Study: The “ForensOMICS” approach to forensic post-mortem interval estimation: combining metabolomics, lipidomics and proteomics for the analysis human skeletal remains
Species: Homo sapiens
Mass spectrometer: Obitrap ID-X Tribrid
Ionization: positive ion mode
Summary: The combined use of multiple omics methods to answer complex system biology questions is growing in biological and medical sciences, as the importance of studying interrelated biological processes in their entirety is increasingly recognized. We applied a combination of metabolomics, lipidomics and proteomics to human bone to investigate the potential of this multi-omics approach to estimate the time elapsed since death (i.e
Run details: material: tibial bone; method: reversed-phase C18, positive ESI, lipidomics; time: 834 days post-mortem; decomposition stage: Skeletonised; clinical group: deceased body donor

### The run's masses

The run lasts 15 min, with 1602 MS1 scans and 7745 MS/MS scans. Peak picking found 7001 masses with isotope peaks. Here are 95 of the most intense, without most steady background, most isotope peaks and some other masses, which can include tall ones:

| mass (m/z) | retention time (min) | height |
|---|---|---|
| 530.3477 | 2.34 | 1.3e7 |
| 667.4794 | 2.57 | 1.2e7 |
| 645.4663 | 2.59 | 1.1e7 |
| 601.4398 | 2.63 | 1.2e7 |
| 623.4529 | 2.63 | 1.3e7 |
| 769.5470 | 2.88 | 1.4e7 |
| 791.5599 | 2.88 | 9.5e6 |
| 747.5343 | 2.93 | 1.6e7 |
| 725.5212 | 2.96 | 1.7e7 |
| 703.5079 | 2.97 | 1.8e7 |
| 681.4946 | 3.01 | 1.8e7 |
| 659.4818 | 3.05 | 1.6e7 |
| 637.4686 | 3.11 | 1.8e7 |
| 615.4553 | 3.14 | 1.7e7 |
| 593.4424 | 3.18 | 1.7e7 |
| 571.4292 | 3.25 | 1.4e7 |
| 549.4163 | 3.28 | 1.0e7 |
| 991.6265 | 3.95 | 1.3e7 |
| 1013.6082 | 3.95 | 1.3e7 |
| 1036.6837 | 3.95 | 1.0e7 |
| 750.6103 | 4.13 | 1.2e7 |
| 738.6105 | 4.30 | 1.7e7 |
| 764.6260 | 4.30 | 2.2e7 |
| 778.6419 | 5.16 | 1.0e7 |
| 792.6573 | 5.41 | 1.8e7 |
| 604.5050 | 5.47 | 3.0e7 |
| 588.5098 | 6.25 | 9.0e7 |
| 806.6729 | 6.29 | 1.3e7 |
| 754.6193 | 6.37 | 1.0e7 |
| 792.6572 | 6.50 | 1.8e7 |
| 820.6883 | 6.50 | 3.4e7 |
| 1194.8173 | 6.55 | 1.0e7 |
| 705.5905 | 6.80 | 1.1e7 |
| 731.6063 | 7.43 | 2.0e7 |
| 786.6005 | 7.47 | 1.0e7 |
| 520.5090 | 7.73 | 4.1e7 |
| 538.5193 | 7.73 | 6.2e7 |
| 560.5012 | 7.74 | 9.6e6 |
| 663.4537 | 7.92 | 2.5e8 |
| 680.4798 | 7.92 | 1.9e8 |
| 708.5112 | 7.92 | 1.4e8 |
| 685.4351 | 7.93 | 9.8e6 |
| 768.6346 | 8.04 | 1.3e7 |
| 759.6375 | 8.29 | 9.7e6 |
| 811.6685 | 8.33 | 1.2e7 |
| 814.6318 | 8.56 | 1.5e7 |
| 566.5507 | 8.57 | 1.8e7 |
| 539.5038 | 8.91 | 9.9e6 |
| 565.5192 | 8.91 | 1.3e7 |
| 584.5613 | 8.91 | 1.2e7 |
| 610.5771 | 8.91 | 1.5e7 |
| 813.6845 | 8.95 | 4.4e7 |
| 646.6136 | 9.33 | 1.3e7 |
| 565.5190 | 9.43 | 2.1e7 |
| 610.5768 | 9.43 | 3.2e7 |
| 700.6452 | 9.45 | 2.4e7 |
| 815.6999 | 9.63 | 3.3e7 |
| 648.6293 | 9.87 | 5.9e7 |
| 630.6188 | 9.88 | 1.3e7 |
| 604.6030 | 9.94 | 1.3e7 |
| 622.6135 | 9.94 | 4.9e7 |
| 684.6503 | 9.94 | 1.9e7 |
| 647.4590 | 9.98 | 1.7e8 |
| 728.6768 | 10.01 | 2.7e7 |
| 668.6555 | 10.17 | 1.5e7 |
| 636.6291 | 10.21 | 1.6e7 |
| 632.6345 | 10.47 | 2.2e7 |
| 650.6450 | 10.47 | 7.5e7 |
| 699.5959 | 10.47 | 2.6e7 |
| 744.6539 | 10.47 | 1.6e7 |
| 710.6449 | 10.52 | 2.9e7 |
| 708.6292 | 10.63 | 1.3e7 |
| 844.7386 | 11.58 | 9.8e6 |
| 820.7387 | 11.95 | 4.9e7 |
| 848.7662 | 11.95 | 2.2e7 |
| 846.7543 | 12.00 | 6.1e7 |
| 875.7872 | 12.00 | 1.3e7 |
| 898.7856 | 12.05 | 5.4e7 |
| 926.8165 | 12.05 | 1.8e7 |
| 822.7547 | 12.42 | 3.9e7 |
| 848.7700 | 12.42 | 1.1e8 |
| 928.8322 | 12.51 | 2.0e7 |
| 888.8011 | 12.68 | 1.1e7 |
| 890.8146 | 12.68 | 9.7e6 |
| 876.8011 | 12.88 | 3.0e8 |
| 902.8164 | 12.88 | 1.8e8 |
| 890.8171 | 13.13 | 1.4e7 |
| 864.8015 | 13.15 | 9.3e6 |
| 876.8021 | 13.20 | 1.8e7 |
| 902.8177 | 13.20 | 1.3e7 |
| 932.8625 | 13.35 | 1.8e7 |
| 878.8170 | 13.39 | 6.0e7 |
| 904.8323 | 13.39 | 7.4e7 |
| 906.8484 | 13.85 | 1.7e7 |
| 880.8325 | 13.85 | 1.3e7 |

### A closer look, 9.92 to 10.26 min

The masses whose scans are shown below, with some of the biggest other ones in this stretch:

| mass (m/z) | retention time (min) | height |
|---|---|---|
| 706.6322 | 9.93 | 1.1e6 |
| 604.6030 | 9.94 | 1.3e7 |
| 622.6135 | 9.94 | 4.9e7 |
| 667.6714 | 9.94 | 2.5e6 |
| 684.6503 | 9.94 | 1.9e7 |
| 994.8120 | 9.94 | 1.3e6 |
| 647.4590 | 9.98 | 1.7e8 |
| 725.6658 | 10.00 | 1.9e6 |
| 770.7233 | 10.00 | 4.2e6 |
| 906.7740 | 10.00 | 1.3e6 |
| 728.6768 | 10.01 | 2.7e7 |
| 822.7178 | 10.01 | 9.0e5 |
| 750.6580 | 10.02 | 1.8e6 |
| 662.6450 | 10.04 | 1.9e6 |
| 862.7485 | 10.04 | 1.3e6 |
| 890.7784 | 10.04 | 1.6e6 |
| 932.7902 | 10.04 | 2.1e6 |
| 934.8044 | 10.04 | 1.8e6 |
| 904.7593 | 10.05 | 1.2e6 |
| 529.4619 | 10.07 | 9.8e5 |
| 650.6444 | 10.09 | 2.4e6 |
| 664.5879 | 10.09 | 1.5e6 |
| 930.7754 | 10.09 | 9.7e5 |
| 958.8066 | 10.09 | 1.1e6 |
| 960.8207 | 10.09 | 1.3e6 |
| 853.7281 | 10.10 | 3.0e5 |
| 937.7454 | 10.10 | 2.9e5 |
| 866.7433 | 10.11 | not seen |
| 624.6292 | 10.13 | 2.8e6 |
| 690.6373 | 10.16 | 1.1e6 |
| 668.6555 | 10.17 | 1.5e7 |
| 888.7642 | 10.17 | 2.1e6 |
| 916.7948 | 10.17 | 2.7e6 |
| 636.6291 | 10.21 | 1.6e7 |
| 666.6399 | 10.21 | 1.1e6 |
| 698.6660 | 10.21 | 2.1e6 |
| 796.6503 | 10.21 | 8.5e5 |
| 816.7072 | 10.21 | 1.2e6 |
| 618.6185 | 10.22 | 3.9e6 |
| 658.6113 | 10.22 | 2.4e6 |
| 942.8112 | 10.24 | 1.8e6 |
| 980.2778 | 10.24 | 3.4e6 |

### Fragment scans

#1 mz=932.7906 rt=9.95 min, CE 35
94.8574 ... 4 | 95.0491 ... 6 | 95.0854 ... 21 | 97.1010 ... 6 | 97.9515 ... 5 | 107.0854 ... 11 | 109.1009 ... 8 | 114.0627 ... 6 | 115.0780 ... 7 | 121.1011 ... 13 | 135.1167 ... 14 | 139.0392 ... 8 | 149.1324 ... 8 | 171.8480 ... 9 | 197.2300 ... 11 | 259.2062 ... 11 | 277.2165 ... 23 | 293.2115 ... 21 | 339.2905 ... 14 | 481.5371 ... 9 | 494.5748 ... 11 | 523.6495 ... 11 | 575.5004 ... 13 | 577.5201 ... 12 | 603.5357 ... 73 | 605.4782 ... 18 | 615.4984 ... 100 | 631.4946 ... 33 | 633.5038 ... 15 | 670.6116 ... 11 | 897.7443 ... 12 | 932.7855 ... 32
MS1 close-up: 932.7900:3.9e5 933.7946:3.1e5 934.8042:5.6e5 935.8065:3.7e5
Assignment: Ion formula probably C57H106NO8+.
Fragment ions: 95.0491: C6H7O+; 95.0854: C7H11+; 97.1010: C7H13+; 107.0854: C8H11+; 109.1009: C8H13+; 121.1011: C9H13+; 135.1167: C10H15+; 139.0392: C7H7O3+; 149.1324: C11H17+; 259.2062: C18H27O+; 277.2165: C18H29O2+; 293.2115: C18H29O3+; 339.2905: C24H37N+•; 575.5004: C37H67O4+; 577.5201: C37H69O4+; 603.5357: C39H71O4+; 605.4782: C37H65O6+; 615.4984: C39H67O5+; 631.4946: C39H67O6+; 670.6116: C44H80NO3+; 932.7855: C57H106NO8+ precursor

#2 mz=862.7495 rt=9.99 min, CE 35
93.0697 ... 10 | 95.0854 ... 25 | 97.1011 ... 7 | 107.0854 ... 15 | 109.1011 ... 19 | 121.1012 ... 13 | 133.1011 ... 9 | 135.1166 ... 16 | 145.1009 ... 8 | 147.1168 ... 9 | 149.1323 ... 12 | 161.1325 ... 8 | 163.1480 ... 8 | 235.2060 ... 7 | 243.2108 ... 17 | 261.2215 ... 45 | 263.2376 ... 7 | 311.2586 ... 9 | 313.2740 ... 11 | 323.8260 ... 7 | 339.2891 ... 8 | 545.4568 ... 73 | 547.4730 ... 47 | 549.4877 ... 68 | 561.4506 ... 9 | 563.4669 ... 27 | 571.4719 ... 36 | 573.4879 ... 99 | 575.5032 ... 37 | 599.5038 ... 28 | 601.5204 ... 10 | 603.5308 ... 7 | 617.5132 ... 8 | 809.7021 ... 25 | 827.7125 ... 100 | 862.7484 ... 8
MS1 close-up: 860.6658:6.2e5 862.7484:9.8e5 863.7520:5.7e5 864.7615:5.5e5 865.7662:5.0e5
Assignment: Likely formula C53H96O7 ([M+NH4]+, ion C53H100NO7+). Confidence 0.95. Class: Glycerolipids.
Fragment ions: 93.0697: C7H9+; 95.0854: C7H11+; 97.1011: C7H13+; 107.0854: C8H11+; 109.1011: C8H13+; 121.1012: C9H13+; 135.1166: C10H15+; 145.1009: C11H13+; 147.1168: C11H15+; 149.1323: C11H17+; 161.1325: C12H17+; 163.1480: C12H19+; 235.2060: C16H27O+; 243.2108: C18H27+; 261.2215: C18H29O+; 263.2376: C18H31O+; 311.2586: C19H35O3+; 313.2740: C19H37O3+; 339.2891: C21H39O3+; 545.4568: C35H61O4+; 547.4730: C35H63O4+; 549.4877: C35H65O4+; 561.4506: C35H61O5+; 563.4669: C35H63O5+; 573.4879: C37H65O4+; 575.5032: C37H67O4+; 601.5204: C39H69O4+; 617.5132: C39H69O5+; 809.7021: C53H93O5+ loss of 2 H2O + NH3; 827.7125: C53H95O6+ loss of H2O + NH3; 862.7484: C53H100NO7+ precursor

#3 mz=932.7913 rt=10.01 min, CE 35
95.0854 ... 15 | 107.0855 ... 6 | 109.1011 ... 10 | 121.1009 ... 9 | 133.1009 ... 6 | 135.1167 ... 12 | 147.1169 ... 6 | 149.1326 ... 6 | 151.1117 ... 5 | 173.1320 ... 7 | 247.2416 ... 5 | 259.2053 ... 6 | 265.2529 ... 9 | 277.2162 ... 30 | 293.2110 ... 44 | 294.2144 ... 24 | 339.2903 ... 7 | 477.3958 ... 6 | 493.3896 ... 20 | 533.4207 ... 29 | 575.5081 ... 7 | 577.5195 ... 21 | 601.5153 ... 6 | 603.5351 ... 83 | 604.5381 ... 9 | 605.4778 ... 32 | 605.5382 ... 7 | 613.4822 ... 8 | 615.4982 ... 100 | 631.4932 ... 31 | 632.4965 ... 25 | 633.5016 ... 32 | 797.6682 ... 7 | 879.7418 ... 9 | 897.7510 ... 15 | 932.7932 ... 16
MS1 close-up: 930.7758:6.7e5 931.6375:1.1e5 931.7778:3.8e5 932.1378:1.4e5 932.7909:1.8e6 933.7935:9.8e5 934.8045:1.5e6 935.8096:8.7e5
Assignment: Likely formula C57H102O8 ([M+NH4]+, ion C57H106NO8+). Confidence 0.86. Class: Glycerolipids.
Fragment ions: 95.0854: C7H11+; 107.0855: C8H11+; 109.1011: C8H13+; 121.1009: C9H13+; 135.1167: C10H15+; 147.1169: C11H15+; 149.1326: C11H17+; 151.1117: C10H15O+; 173.1320: C13H17+; 247.2416: C18H31+; 259.2053: C18H27O+; 265.2529: C18H33O+; 277.2162: C18H29O2+; 293.2110: C18H29O3+; 339.2903: C21H39O3+; 493.3896: C30H53O5+; 533.4207: C33H57O5+; 577.5195: C37H69O4+; 603.5351: C39H71O4+; 605.4778: C37H65O6+; 615.4982: C39H67O5+; 631.4932: C39H67O6+; 879.7418: C57H99O6+ loss of 2 H2O + NH3; 897.7510: C57H101O7+ loss of H2O + NH3; 932.7932: C57H106NO8+ precursor

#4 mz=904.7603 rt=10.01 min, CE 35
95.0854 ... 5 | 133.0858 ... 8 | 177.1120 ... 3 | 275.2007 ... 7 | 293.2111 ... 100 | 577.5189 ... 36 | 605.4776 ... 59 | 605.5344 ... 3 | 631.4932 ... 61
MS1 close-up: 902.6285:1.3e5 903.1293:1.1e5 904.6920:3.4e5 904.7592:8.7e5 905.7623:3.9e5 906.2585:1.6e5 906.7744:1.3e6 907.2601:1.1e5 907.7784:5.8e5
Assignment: Ion formula probably C55H102NO8+.
Fragment ions: 95.0854: C7H11+; 275.2007: C18H27O2+; 293.2111: C18H29O3+; 577.5189: C37H69O4+; 605.4776: C37H65O6+; 631.4932: C39H67O6+

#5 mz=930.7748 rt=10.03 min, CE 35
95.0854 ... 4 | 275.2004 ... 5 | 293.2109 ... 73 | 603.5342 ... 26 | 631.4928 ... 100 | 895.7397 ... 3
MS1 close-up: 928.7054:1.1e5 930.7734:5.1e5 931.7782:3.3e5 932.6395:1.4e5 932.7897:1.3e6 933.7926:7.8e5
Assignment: Likely formula C57H100O8 ([M+NH4]+, ion C57H104NO8+). Confidence 0.97. Class: Glycerolipids.
Fragment ions: 95.0854: C7H11+; 275.2004: C18H27O2+; 293.2109: C18H29O3+; 603.5342: C39H71O4+; 631.4928: C39H67O6+

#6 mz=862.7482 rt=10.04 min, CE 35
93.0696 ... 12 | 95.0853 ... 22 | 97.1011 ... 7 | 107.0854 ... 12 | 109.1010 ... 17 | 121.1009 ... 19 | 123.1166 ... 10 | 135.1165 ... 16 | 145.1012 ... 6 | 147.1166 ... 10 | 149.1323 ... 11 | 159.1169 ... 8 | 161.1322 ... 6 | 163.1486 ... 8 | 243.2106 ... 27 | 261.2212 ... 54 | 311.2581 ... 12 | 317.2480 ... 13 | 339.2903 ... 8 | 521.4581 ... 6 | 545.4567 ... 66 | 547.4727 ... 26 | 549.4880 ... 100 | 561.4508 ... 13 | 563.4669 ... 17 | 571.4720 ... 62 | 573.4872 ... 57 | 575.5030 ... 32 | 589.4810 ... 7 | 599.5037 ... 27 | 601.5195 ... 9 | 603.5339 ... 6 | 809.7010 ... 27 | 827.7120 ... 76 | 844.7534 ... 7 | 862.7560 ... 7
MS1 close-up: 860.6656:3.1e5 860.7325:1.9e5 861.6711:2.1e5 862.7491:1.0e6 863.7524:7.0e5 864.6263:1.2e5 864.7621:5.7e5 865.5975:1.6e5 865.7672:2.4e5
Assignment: Likely formula C53H96O7 ([M+NH4]+, ion C53H100NO7+). Confidence 0.97. Class: Glycerolipids.
Fragment ions: 93.0696: C7H9+; 95.0853: C7H11+; 97.1011: C7H13+; 107.0854: C8H11+; 109.1010: C8H13+; 121.1009: C9H13+; 123.1166: C9H15+; 135.1165: C10H15+; 145.1012: C11H13+; 147.1166: C11H15+; 149.1323: C11H17+; 159.1169: C12H15+; 161.1322: C12H17+; 163.1486: C12H19+; 243.2106: C18H27+; 261.2212: C18H29O+; 311.2581: C19H35O3+; 317.2480: C21H33O2+; 339.2903: C21H39O3+; 545.4567: C35H61O4+; 547.4727: C35H63O4+; 549.4880: C35H65O4+; 561.4508: C35H61O5+; 563.4669: C35H63O5+; 573.4872: C37H65O4+; 575.5030: C37H67O4+; 589.4810: C37H65O5+; 601.5195: C39H69O4+; 603.5339: C39H71O4+; 809.7010: C53H93O5+ loss of 2 H2O + NH3; 827.7120: C53H95O6+ loss of H2O + NH3; 862.7560: C53H100NO7+ precursor

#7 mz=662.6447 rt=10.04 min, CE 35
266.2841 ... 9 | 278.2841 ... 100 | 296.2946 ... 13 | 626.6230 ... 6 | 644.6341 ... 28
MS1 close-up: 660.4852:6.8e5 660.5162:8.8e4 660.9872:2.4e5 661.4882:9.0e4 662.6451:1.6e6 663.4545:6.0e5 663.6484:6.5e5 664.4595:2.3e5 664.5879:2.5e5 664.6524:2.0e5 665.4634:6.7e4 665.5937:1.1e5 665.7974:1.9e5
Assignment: A weak lead: Cer 43:2;O2, C43H83NO3, [M+H]+. Confidence 0.52.
Fragment ions: 266.2841: C18H36N+; 278.2841: C19H36N+; 296.2946: C19H38NO+; 626.6230: C43H80NO+ loss of 2 H2O; 644.6341: C43H82NO2+ loss of H2O

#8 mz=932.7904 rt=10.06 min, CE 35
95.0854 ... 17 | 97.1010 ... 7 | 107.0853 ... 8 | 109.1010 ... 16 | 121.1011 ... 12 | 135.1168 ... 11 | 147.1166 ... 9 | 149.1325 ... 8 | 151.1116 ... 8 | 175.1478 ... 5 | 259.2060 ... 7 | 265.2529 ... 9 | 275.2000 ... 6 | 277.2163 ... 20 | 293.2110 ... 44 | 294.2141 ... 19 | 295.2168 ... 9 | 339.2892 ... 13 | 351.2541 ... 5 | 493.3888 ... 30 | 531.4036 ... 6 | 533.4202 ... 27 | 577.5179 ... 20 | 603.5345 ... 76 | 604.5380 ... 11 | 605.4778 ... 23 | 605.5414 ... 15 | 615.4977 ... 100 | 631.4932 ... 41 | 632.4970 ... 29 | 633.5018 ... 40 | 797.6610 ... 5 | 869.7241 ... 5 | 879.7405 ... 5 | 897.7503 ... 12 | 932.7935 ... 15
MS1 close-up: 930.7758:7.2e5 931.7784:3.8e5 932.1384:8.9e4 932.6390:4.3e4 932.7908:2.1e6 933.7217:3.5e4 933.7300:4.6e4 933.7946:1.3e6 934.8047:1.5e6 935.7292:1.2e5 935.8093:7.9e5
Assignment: Likely formula C57H102O8 ([M+NH4]+, ion C57H106NO8+). Confidence 0.86. Class: Glycerolipids.
Fragment ions: 95.0854: C7H11+; 97.1010: C7H13+; 107.0853: C8H11+; 109.1010: C8H13+; 121.1011: C9H13+; 135.1168: C10H15+; 147.1166: C11H15+; 149.1325: C11H17+; 151.1116: C10H15O+; 175.1478: C13H19+; 259.2060: C18H27O+; 265.2529: C18H33O+; 275.2000: C18H27O2+; 277.2163: C18H29O2+; 293.2110: C18H29O3+; 339.2892: C21H39O3+; 493.3888: C30H53O5+; 531.4036: C33H55O5+; 533.4202: C33H57O5+; 577.5179: C37H69O4+; 603.5345: C39H71O4+; 605.4778: C37H65O6+; 615.4977: C39H67O5+; 631.4932: C39H67O6+; 869.7241: C55H97O7+; 879.7405: C57H99O6+ loss of 2 H2O + NH3; 897.7503: C57H101O7+ loss of H2O + NH3; 932.7935: C57H106NO8+ precursor

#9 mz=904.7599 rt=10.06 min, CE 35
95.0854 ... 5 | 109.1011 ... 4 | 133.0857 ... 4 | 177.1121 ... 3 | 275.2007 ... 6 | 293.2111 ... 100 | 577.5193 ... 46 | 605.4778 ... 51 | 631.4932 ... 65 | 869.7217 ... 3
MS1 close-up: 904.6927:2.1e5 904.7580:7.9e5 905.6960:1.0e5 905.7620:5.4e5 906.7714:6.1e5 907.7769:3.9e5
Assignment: Ion formula probably C55H102NO8+.
Fragment ions: 95.0854: C7H11+; 275.2007: C18H27O2+; 293.2111: C18H29O3+; 577.5193: C37H69O4+; 605.4778: C37H65O6+; 631.4932: C39H67O6+

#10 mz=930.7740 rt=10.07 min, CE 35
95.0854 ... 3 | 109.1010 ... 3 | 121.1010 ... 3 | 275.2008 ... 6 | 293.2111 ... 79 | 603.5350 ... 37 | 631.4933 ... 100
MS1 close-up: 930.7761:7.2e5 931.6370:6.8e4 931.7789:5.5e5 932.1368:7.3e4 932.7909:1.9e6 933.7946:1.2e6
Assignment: Likely formula C57H100O8 ([M+NH4]+, ion C57H104NO8+). Confidence 0.98. Class: Glycerolipids.
Fragment ions: 275.2008: C18H27O2+; 293.2111: C18H29O3+; 603.5350: C39H71O4+; 631.4933: C39H67O6+

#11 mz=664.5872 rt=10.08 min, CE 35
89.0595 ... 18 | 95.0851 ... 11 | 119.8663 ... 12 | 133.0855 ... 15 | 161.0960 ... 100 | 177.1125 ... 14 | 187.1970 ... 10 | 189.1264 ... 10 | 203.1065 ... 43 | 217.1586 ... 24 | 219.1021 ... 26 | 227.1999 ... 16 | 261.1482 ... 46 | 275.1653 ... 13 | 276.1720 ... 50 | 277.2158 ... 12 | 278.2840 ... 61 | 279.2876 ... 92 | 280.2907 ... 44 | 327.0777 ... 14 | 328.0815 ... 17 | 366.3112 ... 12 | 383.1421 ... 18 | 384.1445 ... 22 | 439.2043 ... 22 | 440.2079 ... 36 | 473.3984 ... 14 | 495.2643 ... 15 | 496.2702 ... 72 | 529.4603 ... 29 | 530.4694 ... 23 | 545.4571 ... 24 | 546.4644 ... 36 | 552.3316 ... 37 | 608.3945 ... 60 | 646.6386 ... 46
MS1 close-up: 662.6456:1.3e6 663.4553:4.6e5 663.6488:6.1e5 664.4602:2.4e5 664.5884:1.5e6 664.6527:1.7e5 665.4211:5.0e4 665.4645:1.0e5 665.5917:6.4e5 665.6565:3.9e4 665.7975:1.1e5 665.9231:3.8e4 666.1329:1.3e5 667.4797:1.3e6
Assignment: Fragments with one fitting formula: 95.0851 C7H11+, 89.0595 C4H9O2+. Possible markers: 89.0595 (polyethylene glycol unit).

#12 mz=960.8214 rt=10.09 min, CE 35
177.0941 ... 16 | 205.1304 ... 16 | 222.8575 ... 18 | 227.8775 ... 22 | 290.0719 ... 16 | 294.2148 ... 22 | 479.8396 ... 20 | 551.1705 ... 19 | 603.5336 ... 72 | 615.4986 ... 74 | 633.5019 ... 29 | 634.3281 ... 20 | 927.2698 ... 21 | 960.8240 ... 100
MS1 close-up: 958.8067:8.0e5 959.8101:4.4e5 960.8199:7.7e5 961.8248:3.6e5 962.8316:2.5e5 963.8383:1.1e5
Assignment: Ion formula probably C59H110NO8+. This scan alone may not settle the call.

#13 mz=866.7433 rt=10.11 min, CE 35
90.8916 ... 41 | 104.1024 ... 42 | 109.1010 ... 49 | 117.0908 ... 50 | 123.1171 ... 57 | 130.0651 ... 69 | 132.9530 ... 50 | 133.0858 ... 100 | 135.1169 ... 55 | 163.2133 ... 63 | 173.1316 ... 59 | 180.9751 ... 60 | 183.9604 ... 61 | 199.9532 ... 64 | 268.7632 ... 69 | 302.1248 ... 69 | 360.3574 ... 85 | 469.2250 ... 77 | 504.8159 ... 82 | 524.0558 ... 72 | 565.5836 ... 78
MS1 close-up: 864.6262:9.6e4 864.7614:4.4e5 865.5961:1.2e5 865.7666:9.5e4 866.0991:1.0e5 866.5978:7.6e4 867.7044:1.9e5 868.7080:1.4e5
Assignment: Ion formula probably C52H100NO8+. This scan alone may not settle the call.

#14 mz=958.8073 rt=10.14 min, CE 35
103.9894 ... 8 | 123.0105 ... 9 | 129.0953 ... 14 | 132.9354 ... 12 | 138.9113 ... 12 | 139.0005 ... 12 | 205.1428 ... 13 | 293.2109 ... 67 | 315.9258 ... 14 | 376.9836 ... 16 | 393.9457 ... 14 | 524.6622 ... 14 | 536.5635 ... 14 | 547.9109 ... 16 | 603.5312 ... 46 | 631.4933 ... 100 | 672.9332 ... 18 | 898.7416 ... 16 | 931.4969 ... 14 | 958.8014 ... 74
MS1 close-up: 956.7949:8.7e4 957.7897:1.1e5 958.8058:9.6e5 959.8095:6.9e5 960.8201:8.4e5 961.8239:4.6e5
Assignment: Ion formula probably C59H108NO8+. This scan alone may not settle the call.

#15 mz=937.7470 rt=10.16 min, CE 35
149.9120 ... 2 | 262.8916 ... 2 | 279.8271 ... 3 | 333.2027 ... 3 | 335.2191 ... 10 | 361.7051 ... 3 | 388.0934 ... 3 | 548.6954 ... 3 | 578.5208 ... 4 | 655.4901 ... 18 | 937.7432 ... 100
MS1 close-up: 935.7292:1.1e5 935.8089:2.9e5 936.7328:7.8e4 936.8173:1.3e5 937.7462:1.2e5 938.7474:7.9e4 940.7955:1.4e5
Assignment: Comes out with scan 3, and the two masses fit one molecule, C57H102O8, as [M+NH4]+ there and [M+Na]+ here. So this ion is probably C57H102NaO8+.
Fragment ions: 333.2027: C18H30NaO4+; 335.2191: C18H32NaO4+; 937.7432: C57H102NaO8+ precursor

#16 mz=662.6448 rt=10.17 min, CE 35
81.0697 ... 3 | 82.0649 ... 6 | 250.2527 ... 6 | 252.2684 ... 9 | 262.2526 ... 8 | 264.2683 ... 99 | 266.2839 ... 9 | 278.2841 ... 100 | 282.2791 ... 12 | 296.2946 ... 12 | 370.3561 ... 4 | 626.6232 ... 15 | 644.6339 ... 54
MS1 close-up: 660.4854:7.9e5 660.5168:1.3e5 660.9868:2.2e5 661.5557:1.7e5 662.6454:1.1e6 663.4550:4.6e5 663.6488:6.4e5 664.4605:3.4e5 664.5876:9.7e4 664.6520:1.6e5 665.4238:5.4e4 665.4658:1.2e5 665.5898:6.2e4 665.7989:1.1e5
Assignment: Fragments are those of a ceramide. Mass fits Cer 43:2;O2, C43H83NO3, as [M+H]+.
Fragment ions: 82.0649: C5H8N+; 250.2527: C17H32N+; 252.2684: C17H34N+; 262.2526: C18H32N+; 264.2683: C18H34N+; 266.2839: C18H36N+; 278.2841: C19H36N+; 282.2791: C18H36NO+; 296.2946: C19H38NO+; 626.6232: C43H80NO+ loss of 2 H2O; 644.6339: C43H82NO2+ loss of H2O

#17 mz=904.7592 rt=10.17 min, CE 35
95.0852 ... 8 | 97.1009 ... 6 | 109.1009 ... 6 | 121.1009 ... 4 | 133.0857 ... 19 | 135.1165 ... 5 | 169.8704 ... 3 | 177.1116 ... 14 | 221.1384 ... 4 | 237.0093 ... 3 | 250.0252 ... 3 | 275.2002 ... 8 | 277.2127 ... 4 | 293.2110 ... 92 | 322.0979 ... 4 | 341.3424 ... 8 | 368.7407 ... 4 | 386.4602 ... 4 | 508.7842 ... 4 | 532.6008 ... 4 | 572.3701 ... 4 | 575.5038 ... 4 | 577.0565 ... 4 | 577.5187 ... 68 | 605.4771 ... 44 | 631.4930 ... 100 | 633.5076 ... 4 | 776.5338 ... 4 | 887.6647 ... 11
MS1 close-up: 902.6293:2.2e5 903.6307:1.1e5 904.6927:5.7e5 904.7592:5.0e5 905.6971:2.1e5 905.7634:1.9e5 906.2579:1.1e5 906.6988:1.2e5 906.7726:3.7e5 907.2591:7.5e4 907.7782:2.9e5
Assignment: Ion formula probably C55H102NO8+.
Fragment ions: 95.0852: C7H11+; 97.1009: C7H13+; 109.1009: C8H13+; 135.1165: C10H15+; 275.2002: C18H27O2+; 293.2110: C18H29O3+; 341.3424: C22H45O2+; 575.5038: C37H67O4+; 577.5187: C37H69O4+; 605.4771: C37H65O6+; 631.4930: C39H67O6+

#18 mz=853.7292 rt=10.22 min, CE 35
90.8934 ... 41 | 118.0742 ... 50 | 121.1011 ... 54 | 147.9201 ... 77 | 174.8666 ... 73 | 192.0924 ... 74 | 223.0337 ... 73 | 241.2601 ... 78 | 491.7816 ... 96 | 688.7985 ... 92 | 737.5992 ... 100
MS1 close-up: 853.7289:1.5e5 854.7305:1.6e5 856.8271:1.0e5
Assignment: Ion formula probably C55H97O6+. This scan alone may not settle the call. Some main peaks are unassigned, so the spectrum may be mixed.

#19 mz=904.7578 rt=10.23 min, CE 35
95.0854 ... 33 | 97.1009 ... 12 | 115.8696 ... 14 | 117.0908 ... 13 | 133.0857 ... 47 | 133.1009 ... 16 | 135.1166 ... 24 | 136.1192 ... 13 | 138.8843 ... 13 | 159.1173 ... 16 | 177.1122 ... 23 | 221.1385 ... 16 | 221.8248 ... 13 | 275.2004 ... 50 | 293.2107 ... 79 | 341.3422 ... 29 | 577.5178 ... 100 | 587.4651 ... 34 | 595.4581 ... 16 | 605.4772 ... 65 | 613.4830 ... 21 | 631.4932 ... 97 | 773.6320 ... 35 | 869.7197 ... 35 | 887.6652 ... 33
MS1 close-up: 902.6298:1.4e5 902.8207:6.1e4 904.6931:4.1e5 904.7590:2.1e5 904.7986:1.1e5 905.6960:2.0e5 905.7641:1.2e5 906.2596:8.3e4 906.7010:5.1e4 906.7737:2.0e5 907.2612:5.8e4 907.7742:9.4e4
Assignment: Ion formula probably C55H102NO8+.
Fragment ions: 95.0854: C7H11+; 97.1009: C7H13+; 117.0908: C6H13O2+; 135.1166: C10H15+; 159.1173: C12H15+; 275.2004: C18H27O2+; 293.2107: C18H29O3+; 341.3422: C22H45O2+; 577.5178: C37H69O4+; 587.4651: C37H63O5+; 595.4581: C35H63O7+; 605.4772: C37H65O6+; 631.4932: C39H67O6+; 869.7197: C55H97O7+ loss of H2O + NH3

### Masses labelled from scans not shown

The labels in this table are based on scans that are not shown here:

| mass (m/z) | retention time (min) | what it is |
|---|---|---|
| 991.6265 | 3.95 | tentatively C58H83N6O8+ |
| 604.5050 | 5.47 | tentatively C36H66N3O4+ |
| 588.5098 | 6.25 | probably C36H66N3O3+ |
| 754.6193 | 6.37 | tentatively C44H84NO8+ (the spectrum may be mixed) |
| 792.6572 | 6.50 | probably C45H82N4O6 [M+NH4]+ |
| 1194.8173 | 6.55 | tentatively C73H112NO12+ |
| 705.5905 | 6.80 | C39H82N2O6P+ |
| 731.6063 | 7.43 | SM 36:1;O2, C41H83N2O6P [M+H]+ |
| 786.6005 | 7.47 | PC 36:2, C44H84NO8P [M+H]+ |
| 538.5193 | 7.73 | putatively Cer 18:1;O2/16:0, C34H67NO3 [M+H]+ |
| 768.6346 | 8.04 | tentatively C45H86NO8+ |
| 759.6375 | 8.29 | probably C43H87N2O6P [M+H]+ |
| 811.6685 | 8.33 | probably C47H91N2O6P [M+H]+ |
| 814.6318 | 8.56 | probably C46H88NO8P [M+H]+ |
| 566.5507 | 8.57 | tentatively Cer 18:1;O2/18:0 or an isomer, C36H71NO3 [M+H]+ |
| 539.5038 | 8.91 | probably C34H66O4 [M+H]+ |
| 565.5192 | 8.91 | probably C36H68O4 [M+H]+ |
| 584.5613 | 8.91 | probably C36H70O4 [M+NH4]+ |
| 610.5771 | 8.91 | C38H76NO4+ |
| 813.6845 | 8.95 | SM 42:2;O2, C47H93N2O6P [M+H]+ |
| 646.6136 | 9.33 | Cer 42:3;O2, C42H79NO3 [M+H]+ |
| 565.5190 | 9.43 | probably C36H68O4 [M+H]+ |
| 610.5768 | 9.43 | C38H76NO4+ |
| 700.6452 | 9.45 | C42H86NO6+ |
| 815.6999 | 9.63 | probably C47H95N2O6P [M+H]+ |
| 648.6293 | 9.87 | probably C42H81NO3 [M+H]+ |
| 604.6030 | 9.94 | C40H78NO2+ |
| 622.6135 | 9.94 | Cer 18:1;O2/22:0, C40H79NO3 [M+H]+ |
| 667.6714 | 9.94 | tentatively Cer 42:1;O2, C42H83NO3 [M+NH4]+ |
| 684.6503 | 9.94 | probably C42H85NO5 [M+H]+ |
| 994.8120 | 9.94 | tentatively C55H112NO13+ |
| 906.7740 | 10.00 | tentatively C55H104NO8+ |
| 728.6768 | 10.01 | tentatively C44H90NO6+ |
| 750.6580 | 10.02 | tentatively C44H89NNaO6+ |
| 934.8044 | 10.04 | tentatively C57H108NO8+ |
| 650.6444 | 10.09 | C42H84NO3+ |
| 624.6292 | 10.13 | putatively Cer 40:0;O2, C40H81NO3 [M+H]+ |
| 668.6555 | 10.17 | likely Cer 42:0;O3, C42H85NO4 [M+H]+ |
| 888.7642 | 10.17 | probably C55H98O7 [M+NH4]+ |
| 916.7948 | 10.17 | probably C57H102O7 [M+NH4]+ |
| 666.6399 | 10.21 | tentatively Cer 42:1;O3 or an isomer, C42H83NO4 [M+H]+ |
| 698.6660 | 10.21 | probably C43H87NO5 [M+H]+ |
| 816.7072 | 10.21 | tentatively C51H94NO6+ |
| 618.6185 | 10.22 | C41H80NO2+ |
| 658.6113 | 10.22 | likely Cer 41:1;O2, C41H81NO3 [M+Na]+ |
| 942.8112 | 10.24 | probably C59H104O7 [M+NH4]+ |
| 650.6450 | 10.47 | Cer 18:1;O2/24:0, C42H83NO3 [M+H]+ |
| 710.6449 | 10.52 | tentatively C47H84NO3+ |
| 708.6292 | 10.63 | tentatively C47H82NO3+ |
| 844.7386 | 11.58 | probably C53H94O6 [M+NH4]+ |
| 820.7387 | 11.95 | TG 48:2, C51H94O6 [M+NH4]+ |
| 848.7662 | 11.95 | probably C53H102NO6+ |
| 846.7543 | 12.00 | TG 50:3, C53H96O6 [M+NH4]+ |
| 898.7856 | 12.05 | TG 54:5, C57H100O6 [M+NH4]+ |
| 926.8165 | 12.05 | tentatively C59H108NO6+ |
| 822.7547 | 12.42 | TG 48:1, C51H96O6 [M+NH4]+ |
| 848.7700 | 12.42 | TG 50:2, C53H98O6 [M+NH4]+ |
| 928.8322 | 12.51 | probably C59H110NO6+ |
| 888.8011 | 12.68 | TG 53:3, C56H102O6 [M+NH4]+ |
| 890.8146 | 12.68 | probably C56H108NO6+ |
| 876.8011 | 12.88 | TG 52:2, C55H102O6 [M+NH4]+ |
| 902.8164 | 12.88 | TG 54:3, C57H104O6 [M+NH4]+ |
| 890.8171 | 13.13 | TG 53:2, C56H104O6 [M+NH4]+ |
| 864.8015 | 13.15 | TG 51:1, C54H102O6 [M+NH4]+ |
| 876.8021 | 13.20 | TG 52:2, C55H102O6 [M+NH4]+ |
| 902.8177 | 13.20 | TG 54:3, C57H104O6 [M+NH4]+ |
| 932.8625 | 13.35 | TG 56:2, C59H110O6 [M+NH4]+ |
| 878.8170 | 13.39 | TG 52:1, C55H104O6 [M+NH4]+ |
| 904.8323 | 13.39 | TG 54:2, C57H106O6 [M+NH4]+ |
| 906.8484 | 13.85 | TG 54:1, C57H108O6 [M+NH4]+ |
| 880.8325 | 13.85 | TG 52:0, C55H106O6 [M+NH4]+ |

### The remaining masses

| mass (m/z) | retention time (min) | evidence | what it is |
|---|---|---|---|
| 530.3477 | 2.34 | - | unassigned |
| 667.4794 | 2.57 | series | likely an ethoxylated polymer, in a series 44.026 Da apart in neutral mass |
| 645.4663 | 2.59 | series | likely an ethoxylated polymer, in a series 44.026 Da apart in neutral mass |
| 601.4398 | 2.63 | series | likely an ethoxylated polymer, in a series 44.026 Da apart in neutral mass |
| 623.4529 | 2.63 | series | likely an ethoxylated polymer, in a series 44.026 Da apart in neutral mass |
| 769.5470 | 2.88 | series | likely an ethoxylated polymer, in a series 44.026 Da apart in neutral mass |
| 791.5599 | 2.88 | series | likely an ethoxylated polymer, in a series 44.026 Da apart in neutral mass |
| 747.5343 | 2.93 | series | likely an ethoxylated polymer, in a series 44.026 Da apart in neutral mass |
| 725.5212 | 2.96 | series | likely an ethoxylated polymer, in a series 44.026 Da apart in neutral mass |
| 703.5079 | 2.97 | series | likely an ethoxylated polymer, in a series 44.026 Da apart in neutral mass |
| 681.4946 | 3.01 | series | likely an ethoxylated polymer, in a series 44.026 Da apart in neutral mass |
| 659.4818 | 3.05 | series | likely an ethoxylated polymer, in a series 44.026 Da apart in neutral mass |
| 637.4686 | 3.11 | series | likely an ethoxylated polymer, in a series 44.026 Da apart in neutral mass |
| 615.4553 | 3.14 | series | likely an ethoxylated polymer, in a series 44.026 Da apart in neutral mass |
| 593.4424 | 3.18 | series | likely an ethoxylated polymer, in a series 44.026 Da apart in neutral mass |
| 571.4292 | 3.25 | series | likely an ethoxylated polymer, in a series 44.026 Da apart in neutral mass |
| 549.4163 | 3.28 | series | likely an ethoxylated polymer, in a series 44.026 Da apart in neutral mass |
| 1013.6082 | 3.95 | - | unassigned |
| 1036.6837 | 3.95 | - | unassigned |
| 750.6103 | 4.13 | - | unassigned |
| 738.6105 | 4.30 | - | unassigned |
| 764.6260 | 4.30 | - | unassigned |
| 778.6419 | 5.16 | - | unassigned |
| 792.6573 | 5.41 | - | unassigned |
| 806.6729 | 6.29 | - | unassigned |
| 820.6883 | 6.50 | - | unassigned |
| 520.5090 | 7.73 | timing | probably [M+H-H2O]+ of the molecule that gives 538.5193 (putatively Cer 18:1;O2/16:0) |
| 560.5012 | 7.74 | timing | probably [M+Na]+ of the molecule that gives 538.5193 (putatively Cer 18:1;O2/16:0) |
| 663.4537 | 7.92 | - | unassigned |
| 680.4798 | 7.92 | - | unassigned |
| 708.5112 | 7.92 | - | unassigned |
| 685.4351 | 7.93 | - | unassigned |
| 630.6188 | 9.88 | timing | probably [M+H-H2O]+ of the molecule that gives 648.6293 (C42H81NO3) |
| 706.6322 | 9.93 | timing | probably [M+Na]+ of the molecule that gives 684.6503 (C42H85NO5) |
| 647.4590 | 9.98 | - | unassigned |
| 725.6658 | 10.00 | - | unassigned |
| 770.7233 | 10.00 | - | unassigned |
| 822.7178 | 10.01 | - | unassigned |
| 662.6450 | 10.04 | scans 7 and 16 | Cer 43:2;O2, C43H83NO3 [M+H]+ |
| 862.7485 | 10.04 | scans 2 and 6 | probably C53H96O7 [M+NH4]+ |
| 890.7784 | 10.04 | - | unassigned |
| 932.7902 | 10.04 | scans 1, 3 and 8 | probably C57H102O8 [M+NH4]+ |
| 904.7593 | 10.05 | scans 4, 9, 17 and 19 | tentatively C55H102NO8+ |
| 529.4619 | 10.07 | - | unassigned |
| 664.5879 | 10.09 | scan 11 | unassigned |
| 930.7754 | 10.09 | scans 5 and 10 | probably C57H100O8 [M+NH4]+ |
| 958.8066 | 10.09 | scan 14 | tentatively C59H108NO8+ |
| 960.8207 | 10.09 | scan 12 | tentatively C59H110NO8+ |
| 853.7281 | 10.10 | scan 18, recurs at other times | tentatively C55H97O6+ (the spectrum may be mixed) (perhaps background, or a peak's tail) |
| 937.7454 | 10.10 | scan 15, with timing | probably [M+Na]+ of the molecule that gives 932.7902 (C57H102O8) |
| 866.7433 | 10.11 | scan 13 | tentatively C52H100NO8+ (not in the survey scan, so doubtful) |
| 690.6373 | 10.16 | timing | probably [M+Na]+ of the molecule that gives 668.6555 (likely Cer 42:0;O3) |
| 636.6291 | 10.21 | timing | probably [M+H]+ of the molecule that gives 658.6113 (likely Cer 41:1;O2) |
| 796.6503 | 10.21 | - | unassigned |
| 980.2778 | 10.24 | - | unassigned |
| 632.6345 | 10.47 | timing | probably [M+H-H2O]+ of the molecule that gives 650.6450 (Cer 18:1;O2/24:0) |
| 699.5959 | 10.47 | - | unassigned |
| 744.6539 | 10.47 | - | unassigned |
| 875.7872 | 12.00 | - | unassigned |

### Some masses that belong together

- At 7.73 min, 3 masses probably come from one molecule, putatively Cer 18:1;O2/16:0 (C34H67NO3): 538.5193 [M+H]+, 560.5012 [M+Na]+ and 520.5090 [M+H-H2O]+.
- At 9.87 min, 2 masses probably come from one molecule, C42H81NO3: 648.6293 [M+H]+ and 630.6188 [M+H-H2O]+.
- At 9.94 min, 2 masses probably come from one molecule, C42H85NO5: 684.6503 [M+H]+ and 706.6322 [M+Na]+.
- At 10.04 min, 2 masses probably come from one molecule, C57H102O8: 932.7902 [M+NH4]+ and 937.7454 [M+Na]+.
- At 10.17 min, 2 masses probably come from one molecule, likely Cer 42:0;O3 (C42H85NO4): 668.6555 [M+H]+ and 690.6373 [M+Na]+.
- At 10.22 min, 2 masses probably come from one molecule, likely Cer 41:1;O2 (C41H81NO3): 658.6113 [M+Na]+ and 636.6291 [M+H]+.
- At 10.47 min, 2 masses probably come from one molecule, Cer 18:1;O2/24:0 (C42H83NO3): 650.6450 [M+H]+ and 632.6345 [M+H-H2O]+.